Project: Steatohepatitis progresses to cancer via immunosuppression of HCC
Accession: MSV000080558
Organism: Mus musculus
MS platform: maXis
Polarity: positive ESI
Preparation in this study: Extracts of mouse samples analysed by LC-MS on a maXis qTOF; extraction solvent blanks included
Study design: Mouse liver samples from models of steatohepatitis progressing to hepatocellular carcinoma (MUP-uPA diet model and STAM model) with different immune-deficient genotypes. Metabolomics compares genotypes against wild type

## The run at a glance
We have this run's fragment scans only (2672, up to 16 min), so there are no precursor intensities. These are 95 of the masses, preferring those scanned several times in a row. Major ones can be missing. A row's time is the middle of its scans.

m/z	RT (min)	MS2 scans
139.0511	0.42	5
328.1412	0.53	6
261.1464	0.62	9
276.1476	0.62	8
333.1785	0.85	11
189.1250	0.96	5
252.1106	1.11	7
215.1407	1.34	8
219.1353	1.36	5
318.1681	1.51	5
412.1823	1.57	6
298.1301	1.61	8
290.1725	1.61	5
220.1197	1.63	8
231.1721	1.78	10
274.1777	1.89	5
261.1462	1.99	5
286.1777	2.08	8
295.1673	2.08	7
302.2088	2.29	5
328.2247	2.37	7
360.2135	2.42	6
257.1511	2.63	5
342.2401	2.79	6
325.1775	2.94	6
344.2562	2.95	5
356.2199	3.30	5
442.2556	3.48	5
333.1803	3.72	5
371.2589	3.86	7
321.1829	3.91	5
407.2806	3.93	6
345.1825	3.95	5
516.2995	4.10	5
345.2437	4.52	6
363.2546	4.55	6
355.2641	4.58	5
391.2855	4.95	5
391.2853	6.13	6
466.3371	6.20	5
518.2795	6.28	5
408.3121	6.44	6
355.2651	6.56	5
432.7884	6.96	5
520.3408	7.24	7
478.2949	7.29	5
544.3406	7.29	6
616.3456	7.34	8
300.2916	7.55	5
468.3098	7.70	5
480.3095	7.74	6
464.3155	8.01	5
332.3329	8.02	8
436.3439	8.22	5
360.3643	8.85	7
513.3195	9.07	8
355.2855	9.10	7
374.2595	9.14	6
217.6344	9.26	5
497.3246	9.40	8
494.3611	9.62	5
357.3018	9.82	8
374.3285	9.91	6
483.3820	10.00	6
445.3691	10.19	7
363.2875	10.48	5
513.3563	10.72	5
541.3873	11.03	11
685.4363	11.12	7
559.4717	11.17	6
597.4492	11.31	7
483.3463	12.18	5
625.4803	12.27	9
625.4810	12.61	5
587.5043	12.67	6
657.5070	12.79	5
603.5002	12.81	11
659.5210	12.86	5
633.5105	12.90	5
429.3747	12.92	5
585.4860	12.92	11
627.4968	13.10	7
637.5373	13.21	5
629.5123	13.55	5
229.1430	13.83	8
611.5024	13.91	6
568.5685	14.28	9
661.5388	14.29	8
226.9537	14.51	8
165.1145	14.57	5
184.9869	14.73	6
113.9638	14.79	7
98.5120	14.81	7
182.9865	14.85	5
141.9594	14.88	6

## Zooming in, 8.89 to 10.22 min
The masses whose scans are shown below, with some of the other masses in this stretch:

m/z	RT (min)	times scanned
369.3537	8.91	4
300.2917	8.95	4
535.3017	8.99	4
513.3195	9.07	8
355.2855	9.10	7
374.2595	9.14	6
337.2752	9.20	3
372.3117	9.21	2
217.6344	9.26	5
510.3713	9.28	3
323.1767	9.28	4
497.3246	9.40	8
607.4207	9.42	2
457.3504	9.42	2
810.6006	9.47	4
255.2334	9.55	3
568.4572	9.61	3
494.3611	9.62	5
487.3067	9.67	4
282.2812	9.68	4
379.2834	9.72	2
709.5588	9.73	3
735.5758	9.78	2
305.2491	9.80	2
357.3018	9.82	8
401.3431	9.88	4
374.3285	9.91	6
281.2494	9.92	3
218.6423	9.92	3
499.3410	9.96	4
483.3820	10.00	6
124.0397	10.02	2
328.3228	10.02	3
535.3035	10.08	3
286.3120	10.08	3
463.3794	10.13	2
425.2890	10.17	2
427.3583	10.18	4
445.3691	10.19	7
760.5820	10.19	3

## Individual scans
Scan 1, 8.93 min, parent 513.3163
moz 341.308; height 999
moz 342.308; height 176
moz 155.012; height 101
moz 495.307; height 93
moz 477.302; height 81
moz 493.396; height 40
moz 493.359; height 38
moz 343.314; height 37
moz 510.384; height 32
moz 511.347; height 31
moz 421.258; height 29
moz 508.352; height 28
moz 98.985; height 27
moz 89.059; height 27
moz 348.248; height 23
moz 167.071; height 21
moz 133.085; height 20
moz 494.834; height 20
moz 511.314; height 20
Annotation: Probably LPG 18:0, C24H49O9P, as [M+H]+.
Annotated peaks: 341.308 C21H41O3+ | 477.302 C24H46O7P+ | 495.307 C24H48O8P+

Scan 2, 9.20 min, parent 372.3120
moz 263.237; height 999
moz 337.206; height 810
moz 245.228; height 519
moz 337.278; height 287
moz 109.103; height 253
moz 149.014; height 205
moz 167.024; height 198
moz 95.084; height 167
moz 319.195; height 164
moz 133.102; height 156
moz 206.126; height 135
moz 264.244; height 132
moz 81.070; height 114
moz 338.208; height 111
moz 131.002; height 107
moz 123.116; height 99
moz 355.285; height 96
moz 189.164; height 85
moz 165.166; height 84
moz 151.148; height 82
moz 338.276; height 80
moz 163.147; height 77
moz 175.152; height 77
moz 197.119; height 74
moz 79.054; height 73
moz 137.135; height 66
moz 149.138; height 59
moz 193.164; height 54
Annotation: Likely formula C21H38O4 ([M+NH4]+, ion C21H42NO4+).
Annotated peaks: 79.054 C6H7+ | 81.070 C6H9+ | 95.084 C7H11+ | 109.103 C8H13+ | 123.116 C9H15+ | 133.102 C10H13+ | 137.135 C10H17+ | 151.148 C11H19+ | 163.147 C12H19+ | 165.166 C12H21+ | 189.164 C14H21+ | 197.119 C11H17O3+ | 245.228 C18H29+ | 263.237 C18H31O+ | 337.278 C21H37O3+ | 355.285 C21H39O4+

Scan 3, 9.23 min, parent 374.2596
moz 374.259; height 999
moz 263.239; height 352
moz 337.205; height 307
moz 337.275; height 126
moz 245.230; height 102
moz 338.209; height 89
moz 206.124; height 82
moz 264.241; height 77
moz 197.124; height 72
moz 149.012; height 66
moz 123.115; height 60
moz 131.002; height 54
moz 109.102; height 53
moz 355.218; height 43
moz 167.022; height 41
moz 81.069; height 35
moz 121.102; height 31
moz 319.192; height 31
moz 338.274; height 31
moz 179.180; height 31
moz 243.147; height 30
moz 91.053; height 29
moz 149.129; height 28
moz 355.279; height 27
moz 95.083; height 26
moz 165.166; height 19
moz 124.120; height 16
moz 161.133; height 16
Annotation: By mass alone: 165.166 C12H21+, 109.102 C8H13+. No confident formula. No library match.

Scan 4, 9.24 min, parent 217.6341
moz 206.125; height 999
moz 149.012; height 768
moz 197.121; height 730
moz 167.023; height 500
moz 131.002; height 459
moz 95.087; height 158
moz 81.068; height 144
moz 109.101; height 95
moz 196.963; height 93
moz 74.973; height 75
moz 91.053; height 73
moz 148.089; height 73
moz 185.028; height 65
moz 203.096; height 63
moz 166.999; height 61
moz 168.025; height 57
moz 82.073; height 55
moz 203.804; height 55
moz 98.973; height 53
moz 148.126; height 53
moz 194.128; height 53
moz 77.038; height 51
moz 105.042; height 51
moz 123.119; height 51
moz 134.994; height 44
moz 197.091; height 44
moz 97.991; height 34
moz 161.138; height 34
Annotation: No confident formula. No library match.

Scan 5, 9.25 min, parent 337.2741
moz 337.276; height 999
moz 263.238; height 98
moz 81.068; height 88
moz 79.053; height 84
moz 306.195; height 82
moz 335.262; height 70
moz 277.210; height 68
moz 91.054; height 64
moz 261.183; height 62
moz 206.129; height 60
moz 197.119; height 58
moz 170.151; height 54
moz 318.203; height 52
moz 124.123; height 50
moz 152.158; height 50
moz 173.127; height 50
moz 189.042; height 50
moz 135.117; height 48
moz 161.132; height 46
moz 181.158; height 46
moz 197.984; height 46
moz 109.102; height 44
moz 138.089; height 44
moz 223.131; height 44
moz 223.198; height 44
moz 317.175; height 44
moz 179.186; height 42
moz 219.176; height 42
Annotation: Appears at about the same time as scan 2, and the two masses fit one molecule, C21H38O4, as [M+NH4]+ there and [M+H-H2O]+ here. A weak lead: MG 18:2, C21H38O4, [M+H-H2O]+.

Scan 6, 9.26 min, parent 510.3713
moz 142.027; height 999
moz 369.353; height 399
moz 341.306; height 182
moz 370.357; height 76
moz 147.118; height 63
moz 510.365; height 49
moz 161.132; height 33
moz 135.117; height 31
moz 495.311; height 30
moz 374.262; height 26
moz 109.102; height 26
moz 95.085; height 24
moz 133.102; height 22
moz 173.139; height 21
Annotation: Likely CC(C)CCCC(C)C1CCC2C3CC=C4CC(OP(=O)(O)OCCN)CCC4(C)C3CCC12C or a close isomer (C29H52NO4P, [M+H]+).
Annotated peaks: 142.027 C2H9NO4P+ | 147.118 C11H15+ | 369.353 C27H45+
Structure candidates for C29H52NO4P [M+H]+, most likely first: CC(C)CCCC(C)C1CCC2C3CC=C4CC(OP(=O)(O)OCCN)CCC4(C)C3CCC12C: 0.35 | other: 0.65

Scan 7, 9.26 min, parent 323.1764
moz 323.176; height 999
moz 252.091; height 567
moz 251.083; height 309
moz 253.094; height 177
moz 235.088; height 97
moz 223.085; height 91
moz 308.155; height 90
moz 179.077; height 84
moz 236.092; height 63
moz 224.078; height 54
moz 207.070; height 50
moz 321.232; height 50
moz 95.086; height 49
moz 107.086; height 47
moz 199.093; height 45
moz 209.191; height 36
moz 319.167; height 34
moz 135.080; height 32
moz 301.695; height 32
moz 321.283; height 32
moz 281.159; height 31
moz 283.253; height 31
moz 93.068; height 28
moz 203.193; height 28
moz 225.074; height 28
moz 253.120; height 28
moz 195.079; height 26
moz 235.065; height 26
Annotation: Tentatively 1-(methylamino)-4-(pentylamino)anthracene-9,10-dione, CCCCCNc1ccc(NC)c2c1C(=O)c1ccccc1C2=O or a related isomer (C20H22N2O2, [M+H]+). Class: Anthracenes.
Annotated peaks: 93.068 C7H9+ | 95.086 C7H11+ | 107.086 C8H11+ | 135.080 C9H11O+ | 223.085 C14H11N2O+ | 235.088 C15H11N2O+ | 251.083 C15H11N2O2+ | 323.176 C20H23N2O2+ precursor
Structure candidates for C20H22N2O2 [M+H]+, most likely first: 1-(methylamino)-4-(pentylamino)anthracene-9,10-dione, CCCCCNc1ccc(NC)c2c1C(=O)c1ccccc1C2=O: 0.30 | other: 0.70

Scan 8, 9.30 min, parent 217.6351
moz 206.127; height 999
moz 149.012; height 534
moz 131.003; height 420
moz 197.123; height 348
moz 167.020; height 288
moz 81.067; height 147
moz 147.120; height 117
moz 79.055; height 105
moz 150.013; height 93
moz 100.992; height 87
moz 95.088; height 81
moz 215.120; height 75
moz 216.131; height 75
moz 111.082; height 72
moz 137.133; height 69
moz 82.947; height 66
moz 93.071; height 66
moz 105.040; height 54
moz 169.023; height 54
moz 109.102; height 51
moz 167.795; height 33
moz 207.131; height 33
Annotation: No confident formula. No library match.

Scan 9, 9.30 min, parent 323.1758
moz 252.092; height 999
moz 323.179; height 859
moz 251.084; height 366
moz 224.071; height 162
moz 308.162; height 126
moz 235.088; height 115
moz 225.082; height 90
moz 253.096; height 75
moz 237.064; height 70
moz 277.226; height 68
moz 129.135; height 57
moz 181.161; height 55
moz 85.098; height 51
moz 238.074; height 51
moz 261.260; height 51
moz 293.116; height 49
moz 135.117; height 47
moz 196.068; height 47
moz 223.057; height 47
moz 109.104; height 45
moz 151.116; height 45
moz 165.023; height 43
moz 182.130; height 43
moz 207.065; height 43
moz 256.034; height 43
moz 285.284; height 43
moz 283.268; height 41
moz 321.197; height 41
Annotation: Likely formula C20H22N2O2 ([M+H]+, ion C20H23N2O2+).
Annotated peaks: 135.117 C10H15+ | 224.071 C14H10NO2+ | 235.088 C15H11N2O+ | 237.064 C14H9N2O2+ | 251.084 C15H11N2O2+ | 323.179 C20H23N2O2+ precursor
Structure candidates for C20H22N2O2 [M+H]+, most likely first: 1-(methylamino)-4-(pentylamino)anthracene-9,10-dione, CCCCCNc1ccc(NC)c2c1C(=O)c1ccccc1C2=O: 0.38 | 1,4-bis(propylamino)anthracene-9,10-dione, CCCNc1ccc(NCCC)c2c1C(=O)c1ccccc1C2=O: 0.06 | 1,8-bis(propylamino)anthracene-9,10-dione, CCCNc1cccc2c1C(=O)c1c(NCCC)cccc1C2=O: 0.04 | 1-(propan-2-ylamino)-4-(propylamino)anthracene-9,10-dione, CCCNc1ccc(NC(C)C)c2c1C(=O)c1ccccc1C2=O: 0.03 | other: 0.49

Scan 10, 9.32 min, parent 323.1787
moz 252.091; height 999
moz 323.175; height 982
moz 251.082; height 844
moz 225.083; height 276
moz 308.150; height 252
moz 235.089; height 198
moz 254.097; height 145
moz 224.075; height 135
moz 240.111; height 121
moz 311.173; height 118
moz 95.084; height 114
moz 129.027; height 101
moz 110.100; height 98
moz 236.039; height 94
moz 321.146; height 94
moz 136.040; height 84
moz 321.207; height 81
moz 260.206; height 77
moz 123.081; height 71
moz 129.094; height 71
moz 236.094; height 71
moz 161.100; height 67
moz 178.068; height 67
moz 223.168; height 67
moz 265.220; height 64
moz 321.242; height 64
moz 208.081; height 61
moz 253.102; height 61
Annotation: Best ion formula, uncertain: C20H23N2O2+.
Annotated peaks: 95.084 C7H11+ | 123.081 C8H11O+ | 136.040 C7H6NO2+ | 178.068 C13H8N+ | 235.089 C15H11N2O+ | 251.082 C15H11N2O2+ | 323.175 C20H23N2O2+ precursor
Structure candidates for C20H22N2O2 [M+H]+, most likely first: 1-(methylamino)-4-(pentylamino)anthracene-9,10-dione, CCCCCNc1ccc(NC)c2c1C(=O)c1ccccc1C2=O: 0.38 | other: 0.62

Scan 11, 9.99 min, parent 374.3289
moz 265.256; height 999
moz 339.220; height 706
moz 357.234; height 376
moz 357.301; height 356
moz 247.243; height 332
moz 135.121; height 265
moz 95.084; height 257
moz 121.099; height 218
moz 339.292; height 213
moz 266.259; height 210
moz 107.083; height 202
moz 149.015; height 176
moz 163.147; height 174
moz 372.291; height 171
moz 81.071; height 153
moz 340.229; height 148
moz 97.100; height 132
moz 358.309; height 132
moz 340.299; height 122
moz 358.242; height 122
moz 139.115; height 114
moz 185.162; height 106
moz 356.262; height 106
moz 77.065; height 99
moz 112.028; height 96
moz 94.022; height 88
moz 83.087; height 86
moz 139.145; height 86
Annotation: Probably MG 18:1, C21H40O4, as [M+NH4]+.

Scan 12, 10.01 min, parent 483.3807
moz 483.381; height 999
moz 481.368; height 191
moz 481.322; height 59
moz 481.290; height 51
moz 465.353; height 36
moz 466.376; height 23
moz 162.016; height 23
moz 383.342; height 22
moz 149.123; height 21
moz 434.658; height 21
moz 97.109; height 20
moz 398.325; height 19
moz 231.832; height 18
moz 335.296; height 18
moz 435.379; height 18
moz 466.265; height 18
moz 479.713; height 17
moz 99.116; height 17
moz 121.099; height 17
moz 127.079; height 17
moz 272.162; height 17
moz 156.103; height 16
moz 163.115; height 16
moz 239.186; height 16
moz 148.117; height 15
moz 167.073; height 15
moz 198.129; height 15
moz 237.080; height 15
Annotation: Best ion formula, uncertain: C30H52NaO3+. A better scan would help confirm this.

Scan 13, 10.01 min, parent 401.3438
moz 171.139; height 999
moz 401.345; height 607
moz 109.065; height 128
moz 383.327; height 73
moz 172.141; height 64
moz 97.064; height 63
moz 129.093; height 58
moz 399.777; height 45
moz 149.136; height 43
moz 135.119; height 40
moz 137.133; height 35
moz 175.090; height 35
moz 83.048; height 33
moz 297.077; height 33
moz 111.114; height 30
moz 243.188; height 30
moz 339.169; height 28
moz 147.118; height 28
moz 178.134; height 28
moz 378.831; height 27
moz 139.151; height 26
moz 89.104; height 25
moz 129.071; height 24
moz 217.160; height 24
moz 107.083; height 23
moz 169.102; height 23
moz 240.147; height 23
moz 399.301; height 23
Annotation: Best ion formula, uncertain: C27H45O2+. Class: Steroids and steroid derivatives.
Annotated peaks: 97.064 C6H9O+ | 109.065 C7H9O+ | 129.093 C7H13O2+ | 135.119 C10H15+ | 171.139 C10H19O2+ | 401.345 C27H45O2+ precursor
Structure candidates for C27H44O2 [M+H]+, most likely first: alfacalcidol, C=C1C(=CC=C2CCCC3(C)C2CCC3C(C)CCCC(C)C)CC(O)CC1O: 0.47 | other: 0.53

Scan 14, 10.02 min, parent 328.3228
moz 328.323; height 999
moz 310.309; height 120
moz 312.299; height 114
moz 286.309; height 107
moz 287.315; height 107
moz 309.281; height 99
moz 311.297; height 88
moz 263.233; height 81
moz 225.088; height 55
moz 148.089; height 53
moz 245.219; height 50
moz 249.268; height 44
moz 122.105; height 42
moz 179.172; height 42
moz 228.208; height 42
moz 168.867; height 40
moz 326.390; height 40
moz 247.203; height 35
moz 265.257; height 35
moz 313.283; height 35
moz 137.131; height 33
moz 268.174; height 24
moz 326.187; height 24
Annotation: The ion is C20H42NO2+.

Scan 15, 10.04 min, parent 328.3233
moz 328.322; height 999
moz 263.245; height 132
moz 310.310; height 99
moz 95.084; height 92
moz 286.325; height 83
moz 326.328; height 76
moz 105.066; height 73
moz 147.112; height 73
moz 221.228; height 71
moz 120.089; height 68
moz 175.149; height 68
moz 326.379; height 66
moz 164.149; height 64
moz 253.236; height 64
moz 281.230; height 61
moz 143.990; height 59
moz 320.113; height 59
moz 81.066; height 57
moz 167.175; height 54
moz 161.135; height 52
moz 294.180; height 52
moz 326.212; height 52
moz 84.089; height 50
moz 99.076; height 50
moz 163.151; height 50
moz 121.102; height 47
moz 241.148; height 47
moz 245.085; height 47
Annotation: Best ion formula, uncertain: C20H42NO2+.

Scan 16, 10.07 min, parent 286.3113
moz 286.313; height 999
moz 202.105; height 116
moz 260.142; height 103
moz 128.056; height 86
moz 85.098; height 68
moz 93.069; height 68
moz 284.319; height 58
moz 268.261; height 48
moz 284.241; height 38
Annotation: Best ion formula, uncertain: C18H40NO+. A better scan would help confirm this.

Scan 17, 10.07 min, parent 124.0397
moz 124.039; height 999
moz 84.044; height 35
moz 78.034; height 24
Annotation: Likely formula C6H5NO2 ([M+H]+, ion C6H6NO2+).
Annotated peaks: 78.034 C5H4N+ | 124.039 C6H6NO2+ precursor
Structure candidates for C6H5NO2 [M+H]+, most likely first: nicotinic acid, O=C(O)c1cccnc1: 0.07 | Picolinic acid, O=C(O)c1ccccn1: 0.07 | other: 0.86

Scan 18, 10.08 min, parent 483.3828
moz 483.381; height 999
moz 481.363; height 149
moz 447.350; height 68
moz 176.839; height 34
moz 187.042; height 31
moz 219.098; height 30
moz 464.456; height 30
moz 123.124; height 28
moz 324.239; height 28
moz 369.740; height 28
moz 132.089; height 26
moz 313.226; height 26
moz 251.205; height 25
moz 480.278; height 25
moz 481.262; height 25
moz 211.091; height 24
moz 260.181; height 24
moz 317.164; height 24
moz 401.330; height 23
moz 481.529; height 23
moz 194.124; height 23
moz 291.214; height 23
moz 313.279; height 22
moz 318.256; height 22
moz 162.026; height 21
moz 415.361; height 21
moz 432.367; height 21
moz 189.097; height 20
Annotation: Best ion formula, uncertain: C30H52NaO3+. A better scan would help confirm this.

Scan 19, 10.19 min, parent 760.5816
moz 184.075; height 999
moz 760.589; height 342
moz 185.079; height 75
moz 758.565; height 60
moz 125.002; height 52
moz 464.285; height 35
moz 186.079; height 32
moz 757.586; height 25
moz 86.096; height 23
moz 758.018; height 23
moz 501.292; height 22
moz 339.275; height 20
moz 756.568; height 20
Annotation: Likely formula C42H82NO8P ([M+H]+, ion C42H83NO8P+). A better scan would help confirm this.
Annotated peaks: 125.002 C2H6O4P+ | 760.589 C42H83NO8P+ precursor

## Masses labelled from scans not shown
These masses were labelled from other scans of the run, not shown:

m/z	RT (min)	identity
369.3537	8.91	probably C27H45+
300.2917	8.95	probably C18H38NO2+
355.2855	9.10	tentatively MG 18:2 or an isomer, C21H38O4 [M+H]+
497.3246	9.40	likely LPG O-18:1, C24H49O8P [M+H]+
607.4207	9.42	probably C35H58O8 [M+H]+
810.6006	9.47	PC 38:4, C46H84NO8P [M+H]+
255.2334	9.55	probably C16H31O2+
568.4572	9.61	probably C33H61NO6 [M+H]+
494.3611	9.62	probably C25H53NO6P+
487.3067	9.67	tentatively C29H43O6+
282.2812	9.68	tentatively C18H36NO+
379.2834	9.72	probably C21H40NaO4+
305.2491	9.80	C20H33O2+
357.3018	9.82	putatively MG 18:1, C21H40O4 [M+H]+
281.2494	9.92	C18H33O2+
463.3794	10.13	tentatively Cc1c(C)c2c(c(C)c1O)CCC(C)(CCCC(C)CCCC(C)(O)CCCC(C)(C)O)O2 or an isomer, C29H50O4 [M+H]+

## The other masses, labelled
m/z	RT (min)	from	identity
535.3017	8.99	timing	probably [M+Na]+ of the molecule that gives 513.3195 (likely LPG 18:0)
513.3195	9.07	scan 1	likely LPG 18:0, C24H49O9P [M+H]+
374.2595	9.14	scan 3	no label
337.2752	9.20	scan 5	tentatively MG 18:2, C21H38O4 [M+H-H2O]+
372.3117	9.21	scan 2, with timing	probably [M+NH4]+ of the molecule that gives 337.2752 (tentatively MG 18:2)
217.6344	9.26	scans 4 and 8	no label
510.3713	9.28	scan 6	likely CC(C)CCCC(C)C1CCC2C3CC=C4CC(OP(=O)(O)OCCN)CCC4(C)C3CCC12C or an isomer, C29H52NO4P [M+H]+
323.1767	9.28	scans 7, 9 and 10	tentatively 1-(methylamino)-4-(pentylamino)anthracene-9,10-dione or an isomer, C20H22N2O2 [M+H]+
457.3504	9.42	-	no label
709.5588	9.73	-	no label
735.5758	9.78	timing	probably [2M+Na]+ of the molecule that gives 357.3018 (putatively MG 18:1)
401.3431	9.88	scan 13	tentatively C27H45O2+
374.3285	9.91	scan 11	likely MG 18:1, C21H40O4 [M+NH4]+
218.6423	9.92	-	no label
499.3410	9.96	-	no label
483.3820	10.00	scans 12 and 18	tentatively C30H52NaO3+
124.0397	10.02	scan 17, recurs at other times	probably C6H5NO2 [M+H]+ (perhaps background, or a peak's tail)
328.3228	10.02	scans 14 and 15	probably C20H42NO2+
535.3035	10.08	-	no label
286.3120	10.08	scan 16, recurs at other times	tentatively C18H40NO+ (perhaps background, or a peak's tail)
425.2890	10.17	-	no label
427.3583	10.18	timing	probably [M+H-2H2O]+ of the molecule that gives 463.3794 (C29H50O4)
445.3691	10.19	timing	probably [M+H-H2O]+ of the molecule that gives 463.3794 (C29H50O4)
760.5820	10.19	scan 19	probably C42H82NO8P [M+H]+

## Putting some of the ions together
- At 9.07 min, 2 masses probably come from one molecule, likely LPG 18:0 (C24H49O9P): 513.3195 [M+H]+ and 535.3017 [M+Na]+.
- At 9.20 min, 2 masses probably come from one molecule, tentatively MG 18:2 (C21H38O4): 337.2752 [M+H-H2O]+ and 372.3117 [M+NH4]+.
- At 9.82 min, 2 masses probably come from one molecule, putatively MG 18:1 (C21H40O4): 357.3018 [M+H]+ and 735.5758 [2M+Na]+.
- At 10.13 min, 3 masses probably come from one molecule, tentatively Cc1c(C)c2c(c(C)c1O)CCC(C)(CCCC(C)CCCC(C)(O)CCCC(C)(C)O)O2 or an isomer (C29H50O4): 463.3794 [M+H]+, 445.3691 [M+H-H2O]+ and 427.3583 [M+H-2H2O]+.